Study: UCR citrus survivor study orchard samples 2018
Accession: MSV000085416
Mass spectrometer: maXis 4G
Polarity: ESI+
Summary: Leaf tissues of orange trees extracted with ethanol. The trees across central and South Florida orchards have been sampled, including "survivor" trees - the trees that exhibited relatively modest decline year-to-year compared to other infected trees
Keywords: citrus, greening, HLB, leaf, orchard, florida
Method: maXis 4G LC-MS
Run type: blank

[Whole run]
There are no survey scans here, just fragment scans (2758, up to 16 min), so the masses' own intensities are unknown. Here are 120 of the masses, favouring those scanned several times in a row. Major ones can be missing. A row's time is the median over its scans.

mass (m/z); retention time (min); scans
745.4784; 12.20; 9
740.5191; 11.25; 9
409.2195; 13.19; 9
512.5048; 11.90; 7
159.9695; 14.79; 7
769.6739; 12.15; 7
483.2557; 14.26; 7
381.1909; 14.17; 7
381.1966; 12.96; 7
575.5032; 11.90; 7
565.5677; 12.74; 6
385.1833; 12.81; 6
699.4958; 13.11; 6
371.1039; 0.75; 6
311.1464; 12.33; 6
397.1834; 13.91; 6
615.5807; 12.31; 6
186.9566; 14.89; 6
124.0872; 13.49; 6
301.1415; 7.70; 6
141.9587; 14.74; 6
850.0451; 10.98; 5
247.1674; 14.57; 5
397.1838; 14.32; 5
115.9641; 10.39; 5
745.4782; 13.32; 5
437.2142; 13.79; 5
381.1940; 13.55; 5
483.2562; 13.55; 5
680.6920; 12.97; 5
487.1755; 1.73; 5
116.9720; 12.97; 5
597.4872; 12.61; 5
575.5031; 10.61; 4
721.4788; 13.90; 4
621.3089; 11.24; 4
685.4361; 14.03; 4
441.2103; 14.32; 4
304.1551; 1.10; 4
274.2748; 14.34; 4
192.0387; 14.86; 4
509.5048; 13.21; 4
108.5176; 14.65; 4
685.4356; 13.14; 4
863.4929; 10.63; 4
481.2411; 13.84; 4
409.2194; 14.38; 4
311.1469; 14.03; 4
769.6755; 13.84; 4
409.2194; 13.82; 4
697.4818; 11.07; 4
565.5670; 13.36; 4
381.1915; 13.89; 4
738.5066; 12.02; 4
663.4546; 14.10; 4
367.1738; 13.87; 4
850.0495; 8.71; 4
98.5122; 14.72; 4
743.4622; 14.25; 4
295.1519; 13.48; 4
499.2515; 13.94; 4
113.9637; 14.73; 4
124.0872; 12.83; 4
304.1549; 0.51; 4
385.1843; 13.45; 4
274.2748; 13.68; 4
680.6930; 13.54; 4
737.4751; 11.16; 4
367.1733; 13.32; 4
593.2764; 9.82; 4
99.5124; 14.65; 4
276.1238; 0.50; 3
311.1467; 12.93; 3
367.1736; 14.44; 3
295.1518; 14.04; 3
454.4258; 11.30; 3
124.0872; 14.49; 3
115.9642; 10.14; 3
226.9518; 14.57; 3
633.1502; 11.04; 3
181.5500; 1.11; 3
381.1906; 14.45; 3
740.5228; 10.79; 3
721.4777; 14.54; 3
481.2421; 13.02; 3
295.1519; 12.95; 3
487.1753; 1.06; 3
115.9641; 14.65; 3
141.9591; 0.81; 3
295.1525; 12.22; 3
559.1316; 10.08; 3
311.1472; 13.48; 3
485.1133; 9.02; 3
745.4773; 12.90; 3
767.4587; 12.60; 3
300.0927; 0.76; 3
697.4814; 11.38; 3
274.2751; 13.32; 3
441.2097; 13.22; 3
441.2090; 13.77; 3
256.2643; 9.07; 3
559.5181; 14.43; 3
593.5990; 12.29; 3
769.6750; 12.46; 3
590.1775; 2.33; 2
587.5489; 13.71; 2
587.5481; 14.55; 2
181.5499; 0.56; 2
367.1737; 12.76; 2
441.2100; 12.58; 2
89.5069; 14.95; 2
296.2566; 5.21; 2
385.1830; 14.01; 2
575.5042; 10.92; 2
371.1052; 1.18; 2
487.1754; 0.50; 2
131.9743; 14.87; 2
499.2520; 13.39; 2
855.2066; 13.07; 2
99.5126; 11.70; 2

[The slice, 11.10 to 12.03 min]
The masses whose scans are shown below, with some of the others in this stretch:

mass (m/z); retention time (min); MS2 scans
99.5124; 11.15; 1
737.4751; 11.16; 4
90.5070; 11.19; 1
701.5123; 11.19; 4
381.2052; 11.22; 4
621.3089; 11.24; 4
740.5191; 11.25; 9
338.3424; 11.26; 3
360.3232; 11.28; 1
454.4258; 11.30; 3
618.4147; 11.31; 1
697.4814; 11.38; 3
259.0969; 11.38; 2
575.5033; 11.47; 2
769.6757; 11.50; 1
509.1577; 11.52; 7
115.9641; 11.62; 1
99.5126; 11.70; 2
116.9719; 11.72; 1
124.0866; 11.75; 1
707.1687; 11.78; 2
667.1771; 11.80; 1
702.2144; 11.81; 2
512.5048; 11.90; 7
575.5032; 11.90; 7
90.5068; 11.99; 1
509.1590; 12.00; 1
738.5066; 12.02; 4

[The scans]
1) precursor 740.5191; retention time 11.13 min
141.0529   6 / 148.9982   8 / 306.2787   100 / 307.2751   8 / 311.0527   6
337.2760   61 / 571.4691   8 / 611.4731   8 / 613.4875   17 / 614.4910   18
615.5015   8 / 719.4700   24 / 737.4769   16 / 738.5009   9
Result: [M+H]+ of C41H74NO8P; a weak lead is LNAPE 18:2/N-18:2, CCCCCC=CCC=CCCCCCCCC(=O)NCCOP(=O)(O)OCC(O)COC(=O)CCCCCCCC=CCC=CCCCCC or something close to it. This scan alone may not settle the call.
Chance of each structure for C41H74NO8P [M+H]+:
LNAPE 18:2/N-18:2, CCCCCC=CCC=CCCCCCCCC(=O)NCCOP(=O)(O)OCC(O)COC(=O)CCCCCCCC=CCC=CCCCCC: 17%
CCCCCC=CCC=CCCCCCCCC(=O)NCCOP(=O)(O)OCC(O)COC(=O)CCCCCCCC=CC=CCCCCCC: 13%
not listed: 70%
Peak formulas, by exact mass:
306.2787 = C20H36NO+
337.2760 = C24H35N+•
571.4691 = C37H63O4+
614.4910 = C35H69NO5P+

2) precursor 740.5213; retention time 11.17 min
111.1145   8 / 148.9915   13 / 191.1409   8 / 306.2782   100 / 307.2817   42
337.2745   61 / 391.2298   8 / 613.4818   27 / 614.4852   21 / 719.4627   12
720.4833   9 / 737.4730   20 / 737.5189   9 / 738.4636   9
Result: [M+H]+ of C41H74NO8P; probably LNAPE 18:2/N-18:2, CCCCCC=CCC=CCCCCCCCC(=O)NCCOP(=O)(O)OCC(O)COC(=O)CCCCCCCC=CCC=CCCCCC or a near isomer. Likely class: Glycerophospholipids.
Chance of each structure for C41H74NO8P [M+H]+:
LNAPE 18:2/N-18:2, CCCCCC=CCC=CCCCCCCCC(=O)NCCOP(=O)(O)OCC(O)COC(=O)CCCCCCCC=CCC=CCCCCC: 21%
CCCCCC=CCC=CCCCCCCCC(=O)NCCOP(=O)(O)OCC(O)COC(=O)CCCCCCCC=CC=CCCCCCC: 16%
not listed: 63%
Peak formulas, by exact mass:
306.2782 = C20H36NO+
337.2745 = C21H37O3+
614.4852 = C39H67O3P+•

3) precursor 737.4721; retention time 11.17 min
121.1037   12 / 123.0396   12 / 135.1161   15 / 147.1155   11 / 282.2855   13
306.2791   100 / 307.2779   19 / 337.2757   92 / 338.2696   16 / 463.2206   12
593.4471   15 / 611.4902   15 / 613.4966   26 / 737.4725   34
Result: Small ions: 135.1161 C10H15+.

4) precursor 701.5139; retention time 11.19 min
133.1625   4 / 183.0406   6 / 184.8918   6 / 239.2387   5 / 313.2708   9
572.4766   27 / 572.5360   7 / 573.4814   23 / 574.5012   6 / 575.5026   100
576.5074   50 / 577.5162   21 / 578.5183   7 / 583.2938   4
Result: Likely formula C39H73O8P ([M+H]+, ion C39H74O8P+). Likely class: Glycerophospholipids.
Chance of each structure for C39H73O8P [M+H]+:
1-palmitoyl-2-linoleoyl-glycero-3-phosphoethanol, CCCCCC=CCC=CCCCCCCCC(=O)OC(COC(=O)CCCCCCCCCCCCCCC)COP(=O)(O)OCC: 21%
CCCCCC=CCC=CCCCCCCCC(=O)OCC(COP(=O)(O)OCC)OC(=O)CCCCCCCCCCCCCCC: 12%
not listed: 67%
Peak formulas, by exact mass:
183.0406 = C5H12O5P+
572.4766 = C37H64O4+•
575.5026 = C37H67O4+
577.5162 = C37H69O4+

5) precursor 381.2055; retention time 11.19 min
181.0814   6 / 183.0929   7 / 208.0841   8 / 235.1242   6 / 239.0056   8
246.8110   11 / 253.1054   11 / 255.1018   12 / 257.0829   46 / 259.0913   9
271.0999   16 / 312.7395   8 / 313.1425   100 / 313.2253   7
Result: Ion formula probably C24H29O4+. This scan alone may not settle the call.
Peak formulas, by exact mass:
255.1018 = C16H15O3+
313.1425 = C19H21O4+ loss of C5H8

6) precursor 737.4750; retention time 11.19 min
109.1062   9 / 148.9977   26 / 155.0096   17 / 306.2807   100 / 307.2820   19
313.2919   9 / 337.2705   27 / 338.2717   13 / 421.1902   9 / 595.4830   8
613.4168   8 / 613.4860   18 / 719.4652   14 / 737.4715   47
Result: Precursor loses H2O to 719.4652.

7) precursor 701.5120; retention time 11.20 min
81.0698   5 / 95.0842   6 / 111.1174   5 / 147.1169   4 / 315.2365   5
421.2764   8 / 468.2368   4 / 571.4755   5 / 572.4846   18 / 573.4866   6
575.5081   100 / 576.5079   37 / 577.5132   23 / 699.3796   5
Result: Composition C39H74O8P+; not identified further.

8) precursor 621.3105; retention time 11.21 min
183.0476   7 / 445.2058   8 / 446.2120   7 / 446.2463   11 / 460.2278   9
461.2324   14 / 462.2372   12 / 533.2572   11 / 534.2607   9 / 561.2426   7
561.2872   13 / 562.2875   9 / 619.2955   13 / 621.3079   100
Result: Likely formula C37H40N4O5 ([M+H]+, ion C37H41N4O5+). This scan alone may not settle the call.
Chance of each structure for C37H40N4O5 [M+H]+:
C=Cc1c(C)c2cc3nc(c4c5[nH]c(cc6nc(cc1[nH]2)C(C)=C6CC)c(C)c5C(=C)C4(O)C(=O)OC)C(CCC(=O)OCC)C3: 21%
not listed: 79%
Peak formulas, by exact mass:
445.2058 = C31H27NO2+•
446.2120 = C31H28NO2+
446.2463 = C32H32NO+
460.2278 = C32H30NO2+
462.2372 = C27H32N3O4+
533.2572 = C33H33N4O3+ loss of C4H8O2
534.2607 = C35H36NO4+ loss of C2H5N3O
561.2872 = C35H37N4O3+ loss of C2H4O2
621.3079 = C37H41N4O5+ (precursor)

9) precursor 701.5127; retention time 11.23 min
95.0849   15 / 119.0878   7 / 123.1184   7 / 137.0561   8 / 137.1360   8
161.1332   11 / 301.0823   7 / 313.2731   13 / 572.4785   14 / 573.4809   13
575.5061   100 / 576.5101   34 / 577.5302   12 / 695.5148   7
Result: Likely formula C39H73O8P ([M+H]+, ion C39H74O8P+). Likely class: Glycerophospholipids.
Chance of each structure for C39H73O8P [M+H]+:
1-palmitoyl-2-linoleoyl-glycero-3-phosphoethanol, CCCCCC=CCC=CCCCCCCCC(=O)OC(COC(=O)CCCCCCCCCCCCCCC)COP(=O)(O)OCC: 19%
CCCCCC=CCC=CCCCCCCCC(=O)OCC(COP(=O)(O)OCC)OC(=O)CCCCCCCCCCCCCCC: 8%
CCCCCCC=CCC=CCCCCCCCC(=O)OC(COC(=O)CCCCCCCCCCCCCC)COP(=O)(O)OCC: 4%
CCCC=CCC=CCCCCCCCC(=O)OC(COC(=O)CCCCCCCCCCCCCCCCC)COP(=O)(O)OCC: 4%
CCCCCC=CCC=CCCCCCCCC(=O)OC(COC(=O)C(C)CCCCCCCCCCCCC)COP(=O)(O)OCC: 3%
not listed: 62%
Peak formulas, by exact mass:
95.0849 = C7H11+
161.1332 = C12H17+
301.0823 = C13H18O6P+
313.2731 = C19H37O3+
572.4785 = C37H64O4+•
575.5061 = C37H67O4+

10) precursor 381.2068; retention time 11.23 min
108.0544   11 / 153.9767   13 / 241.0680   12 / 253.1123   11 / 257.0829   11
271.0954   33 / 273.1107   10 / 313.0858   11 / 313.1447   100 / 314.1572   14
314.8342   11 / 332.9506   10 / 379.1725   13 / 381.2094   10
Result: Likely formula C24H28O4 ([M+H]+, ion C24H29O4+). Likely class: Coumarins and derivatives. This scan alone may not settle the call.
Chance of each structure for C24H28O4 [M+H]+:
Ponfolin, C=CC(C)(C)Oc1c2c(c(C(C)(C)C=C)c3oc(=O)ccc13)OC(C)(C)C=C2: 39%
Clausarin, C=CC(C)(C)c1cc2c(O)c3c(c(C(C)(C)C=C)c2oc1=O)OC(C)(C)C=C3: 5%
not listed: 56%
Peak formulas, by exact mass:
271.0954 = C16H15O4+
273.1107 = C16H17O4+
313.1447 = C19H21O4+ loss of C5H8
381.2094 = C24H29O4+ (precursor)

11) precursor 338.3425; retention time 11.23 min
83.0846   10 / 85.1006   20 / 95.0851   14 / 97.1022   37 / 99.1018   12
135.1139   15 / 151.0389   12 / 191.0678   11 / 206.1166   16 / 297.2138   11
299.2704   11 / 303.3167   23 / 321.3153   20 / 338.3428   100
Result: Ion formula probably C22H44NO+.

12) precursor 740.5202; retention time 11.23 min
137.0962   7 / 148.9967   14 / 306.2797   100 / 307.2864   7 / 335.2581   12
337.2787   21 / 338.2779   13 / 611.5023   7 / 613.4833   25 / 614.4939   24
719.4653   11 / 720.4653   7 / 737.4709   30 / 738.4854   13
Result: [M+H]+ of C41H74NO8P; probably LNAPE 18:2/N-18:2, CCCCCC=CCC=CCCCCCCCC(=O)NCCOP(=O)(O)OCC(O)COC(=O)CCCCCCCC=CCC=CCCCCC or a near isomer. Likely class: Glycerophospholipids.
Chance of each structure for C41H74NO8P [M+H]+:
LNAPE 18:2/N-18:2, CCCCCC=CCC=CCCCCCCCC(=O)NCCOP(=O)(O)OCC(O)COC(=O)CCCCCCCC=CCC=CCCCCC: 26%
CCCCCC=CCC=CCCCCCCCC(=O)NCCOP(=O)(O)OCC(O)COC(=O)CCCCCCCC=CC=CCCCCCC: 18%
not listed: 56%
Peak formulas, by exact mass:
137.0962 = C9H13O+
306.2797 = C20H36NO+
335.2581 = C21H35O3+
613.4833 = C39H65O5+

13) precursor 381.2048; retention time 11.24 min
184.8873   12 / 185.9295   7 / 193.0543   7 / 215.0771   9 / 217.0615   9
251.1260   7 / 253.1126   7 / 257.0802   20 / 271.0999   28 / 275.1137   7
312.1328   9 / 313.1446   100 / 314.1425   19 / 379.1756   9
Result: Likely formula C24H28O4 ([M+H]+, ion C24H29O4+). This scan alone may not settle the call.
Chance of each structure for C24H28O4 [M+H]+:
Ponfolin, C=CC(C)(C)Oc1c2c(c(C(C)(C)C=C)c3oc(=O)ccc13)OC(C)(C)C=C2: 34%
Clausarin, C=CC(C)(C)c1cc2c(O)c3c(c(C(C)(C)C=C)c2oc1=O)OC(C)(C)C=C3: 4%
not listed: 62%
Peak formulas, by exact mass:
257.0802 = C15H13O4+
313.1446 = C19H21O4+ loss of C5H8

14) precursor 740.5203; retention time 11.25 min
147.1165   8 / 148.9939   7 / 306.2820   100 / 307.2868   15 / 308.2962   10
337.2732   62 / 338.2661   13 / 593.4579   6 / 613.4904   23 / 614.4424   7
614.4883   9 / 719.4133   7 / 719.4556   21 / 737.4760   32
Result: Ion formula probably C41H75NO8P+.

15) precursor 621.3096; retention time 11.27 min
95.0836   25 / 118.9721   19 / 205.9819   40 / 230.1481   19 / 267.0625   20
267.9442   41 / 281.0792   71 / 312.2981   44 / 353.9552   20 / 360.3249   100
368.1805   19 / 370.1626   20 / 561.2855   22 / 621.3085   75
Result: Ion formula probably C37H41N4O5+. This scan alone may not settle the call.

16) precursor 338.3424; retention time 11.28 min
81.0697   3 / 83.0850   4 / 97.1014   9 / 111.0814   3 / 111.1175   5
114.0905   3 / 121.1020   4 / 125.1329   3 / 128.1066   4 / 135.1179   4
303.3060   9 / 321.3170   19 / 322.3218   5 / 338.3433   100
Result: Tentatively the lipid FA 22:1 amide (C22H43NO, [M+H]+).
Peak formulas, by exact mass:
81.0697 = C6H9+
83.0850 = C6H11+
97.1014 = C7H13+
111.1175 = C8H15+
114.0905 = C6H12NO+
121.1020 = C9H13+
125.1329 = C9H17+
128.1066 = C7H14NO+
303.3060 = C22H39+ loss of H2O + NH3
338.3433 = C22H44NO+ (precursor)

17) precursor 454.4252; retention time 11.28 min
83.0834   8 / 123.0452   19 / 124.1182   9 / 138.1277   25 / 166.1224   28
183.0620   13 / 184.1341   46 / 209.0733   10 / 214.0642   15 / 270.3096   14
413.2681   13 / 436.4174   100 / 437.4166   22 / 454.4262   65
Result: Ion formula probably C28H56NO3+.

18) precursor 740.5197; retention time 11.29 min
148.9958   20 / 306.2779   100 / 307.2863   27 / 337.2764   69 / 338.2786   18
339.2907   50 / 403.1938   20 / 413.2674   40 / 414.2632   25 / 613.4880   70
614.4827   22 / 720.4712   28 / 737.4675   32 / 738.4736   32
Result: [M+H]+ of C41H74NO8P; a weak lead is LNAPE 18:2/N-18:2, CCCCCC=CCC=CCCCCCCCC(=O)NCCOP(=O)(O)OCC(O)COC(=O)CCCCCCCC=CCC=CCCCCC or something close to it. This scan alone may not settle the call.
Chance of each structure for C41H74NO8P [M+H]+:
LNAPE 18:2/N-18:2, CCCCCC=CCC=CCCCCCCCC(=O)NCCOP(=O)(O)OCC(O)COC(=O)CCCCCCCC=CCC=CCCCCC: 16%
CCCCCC=CCC=CCCCCCCCC(=O)NCCOP(=O)(O)OCC(O)COC(=O)CCCCCCCC=CC=CCCCCCC: 11%
not listed: 73%
Peak formulas, by exact mass:
306.2779 = C20H36NO+
337.2764 = C24H35N+•
339.2907 = C21H39O3+
413.2674 = C19H42O7P+
414.2632 = C18H41NO7P+
614.4827 = C39H67O3P+•

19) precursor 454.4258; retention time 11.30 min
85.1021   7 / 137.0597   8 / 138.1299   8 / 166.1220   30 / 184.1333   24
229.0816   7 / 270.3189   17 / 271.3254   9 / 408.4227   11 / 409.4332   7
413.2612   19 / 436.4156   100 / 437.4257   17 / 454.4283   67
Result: Ranked ion formulas (unconfirmed): C28H56NO3+ 0.94. Top candidate: [M+H]+ of C28H55NO3. Assuming C28H56NO3+: fragments: 436.4156 C28H54NO2+, 184.1333 C10H18NO2+, 166.1220 C10H16NO+, 137.0597 C8H9O2+. Precursor loses H2O to 436.4156.

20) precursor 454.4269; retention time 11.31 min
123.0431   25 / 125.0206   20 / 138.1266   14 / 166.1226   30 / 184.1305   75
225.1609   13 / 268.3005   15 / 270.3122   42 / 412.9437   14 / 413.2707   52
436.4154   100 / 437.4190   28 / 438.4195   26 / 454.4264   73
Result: Ion formula probably C28H56NO3+. Much of the strong signal is not assigned to this ion.

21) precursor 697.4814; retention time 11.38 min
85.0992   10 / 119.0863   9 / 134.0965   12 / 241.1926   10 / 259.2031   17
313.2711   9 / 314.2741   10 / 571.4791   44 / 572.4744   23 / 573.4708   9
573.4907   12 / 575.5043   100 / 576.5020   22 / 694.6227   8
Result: Small ions: 134.0965 C9H12N+, 119.0863 C9H11+.

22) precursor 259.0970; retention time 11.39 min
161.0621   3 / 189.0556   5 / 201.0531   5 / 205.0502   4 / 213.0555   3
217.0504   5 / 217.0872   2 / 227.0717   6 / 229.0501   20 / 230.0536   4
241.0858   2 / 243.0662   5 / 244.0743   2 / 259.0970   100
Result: Composition C15H15O4+; not identified further. This scan alone may not settle the call.
Chance of each structure for C15H14O4 [M+H]+:
4-methoxy-8,8-dimethylpyrano[2,3-f]chromen-2-one, COc1cc(=O)oc2c3c(ccc12)OC(C)(C)C=C3: 13%
Alloxanthoxyletin, COc1cc2oc(=O)ccc2c2c1C=CC(C)(C)O2: 10%
Xanthoxyletin, COc1c2c(cc3oc(=O)ccc13)OC(C)(C)C=C2: 9%
5-Methoxyseselin, COc1cc2c(c3oc(=O)ccc13)C=CC(C)(C)O2: 8%
5-methoxy-2,2-dimethylpyrano[3,2-h]chromen-9-one, COc1cc2ccc(=O)oc2c2c1C=CC(C)(C)O2: 4%
not listed: 56%
Peak formulas, by exact mass:
205.0502 = C11H9O4+ loss of C4H6
213.0555 = C13H9O3+ loss of C2H6O
217.0504 = C12H9O4+ loss of C3H6
229.0501 = C13H9O4+ loss of C2H6
241.0858 = C15H13O3+ loss of H2O
243.0662 = C14H11O4+ loss of CH4
259.0970 = C15H15O4+ (precursor)

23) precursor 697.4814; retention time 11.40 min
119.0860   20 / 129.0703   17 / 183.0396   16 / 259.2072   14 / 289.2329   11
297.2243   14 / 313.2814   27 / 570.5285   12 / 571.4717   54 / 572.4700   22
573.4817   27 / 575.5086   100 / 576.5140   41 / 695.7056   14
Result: Small ions: 129.0703 C10H9+, 119.0860 C9H11+.

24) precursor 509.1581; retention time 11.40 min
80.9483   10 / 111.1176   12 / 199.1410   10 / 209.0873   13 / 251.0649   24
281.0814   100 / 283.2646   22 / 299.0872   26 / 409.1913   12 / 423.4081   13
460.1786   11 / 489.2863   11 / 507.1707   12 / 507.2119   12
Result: Small ions: 111.1176 C8H15+.

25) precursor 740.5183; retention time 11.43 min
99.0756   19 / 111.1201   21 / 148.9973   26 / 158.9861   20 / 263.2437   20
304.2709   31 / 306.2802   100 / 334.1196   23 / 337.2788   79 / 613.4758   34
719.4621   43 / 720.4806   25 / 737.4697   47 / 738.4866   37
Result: Ion formula probably C41H75NO8P+. This scan alone may not settle the call.

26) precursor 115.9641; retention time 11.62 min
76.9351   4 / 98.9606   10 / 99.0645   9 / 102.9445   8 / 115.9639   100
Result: Likely inorganic or metal-containing ion.

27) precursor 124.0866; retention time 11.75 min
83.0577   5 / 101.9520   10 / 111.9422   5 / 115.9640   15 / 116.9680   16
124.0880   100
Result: Ion formula probably C6H10N3+. This spectrum alone may not be enough to confirm it.

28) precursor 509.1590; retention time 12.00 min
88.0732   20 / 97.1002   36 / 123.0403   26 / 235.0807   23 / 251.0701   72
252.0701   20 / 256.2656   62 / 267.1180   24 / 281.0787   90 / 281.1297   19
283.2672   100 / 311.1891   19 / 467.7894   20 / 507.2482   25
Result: Small ions: 97.1002 C7H13+.

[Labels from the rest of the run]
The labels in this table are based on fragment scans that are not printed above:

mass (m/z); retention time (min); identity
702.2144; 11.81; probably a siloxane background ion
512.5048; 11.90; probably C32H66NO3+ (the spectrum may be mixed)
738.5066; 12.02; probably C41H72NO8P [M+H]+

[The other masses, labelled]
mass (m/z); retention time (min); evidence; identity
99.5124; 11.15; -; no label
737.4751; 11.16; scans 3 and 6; no label
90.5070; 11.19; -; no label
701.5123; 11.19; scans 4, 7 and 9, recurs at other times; probably C39H73O8P [M+H]+ (perhaps background, or a peak's tail)
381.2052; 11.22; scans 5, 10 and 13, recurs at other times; probably C24H28O4 [M+H]+ (perhaps background, or a peak's tail)
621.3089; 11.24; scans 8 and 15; probably C37H40N4O5 [M+H]+
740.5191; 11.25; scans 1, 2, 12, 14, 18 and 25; likely LNAPE 18:2/N-18:2 or an isomer, C41H74NO8P [M+H]+
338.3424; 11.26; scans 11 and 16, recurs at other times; tentatively FA 22:1 amide, C22H43NO [M+H]+, usually a lab contaminant (perhaps background, or a peak's tail)
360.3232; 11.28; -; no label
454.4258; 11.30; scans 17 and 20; tentatively C28H56NO3+
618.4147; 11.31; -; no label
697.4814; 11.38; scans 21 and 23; no label
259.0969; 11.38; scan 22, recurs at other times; probably C15H15O4+ (perhaps background, or a peak's tail)
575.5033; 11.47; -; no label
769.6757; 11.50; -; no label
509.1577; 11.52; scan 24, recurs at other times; no label (perhaps background, or a peak's tail)
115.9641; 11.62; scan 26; probably an inorganic or metal-containing ion
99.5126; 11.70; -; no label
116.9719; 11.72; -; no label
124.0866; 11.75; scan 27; tentatively C6H10N3+
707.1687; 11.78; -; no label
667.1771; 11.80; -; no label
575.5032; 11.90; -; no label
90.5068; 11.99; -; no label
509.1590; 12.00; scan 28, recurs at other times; no label (perhaps background, or a peak's tail)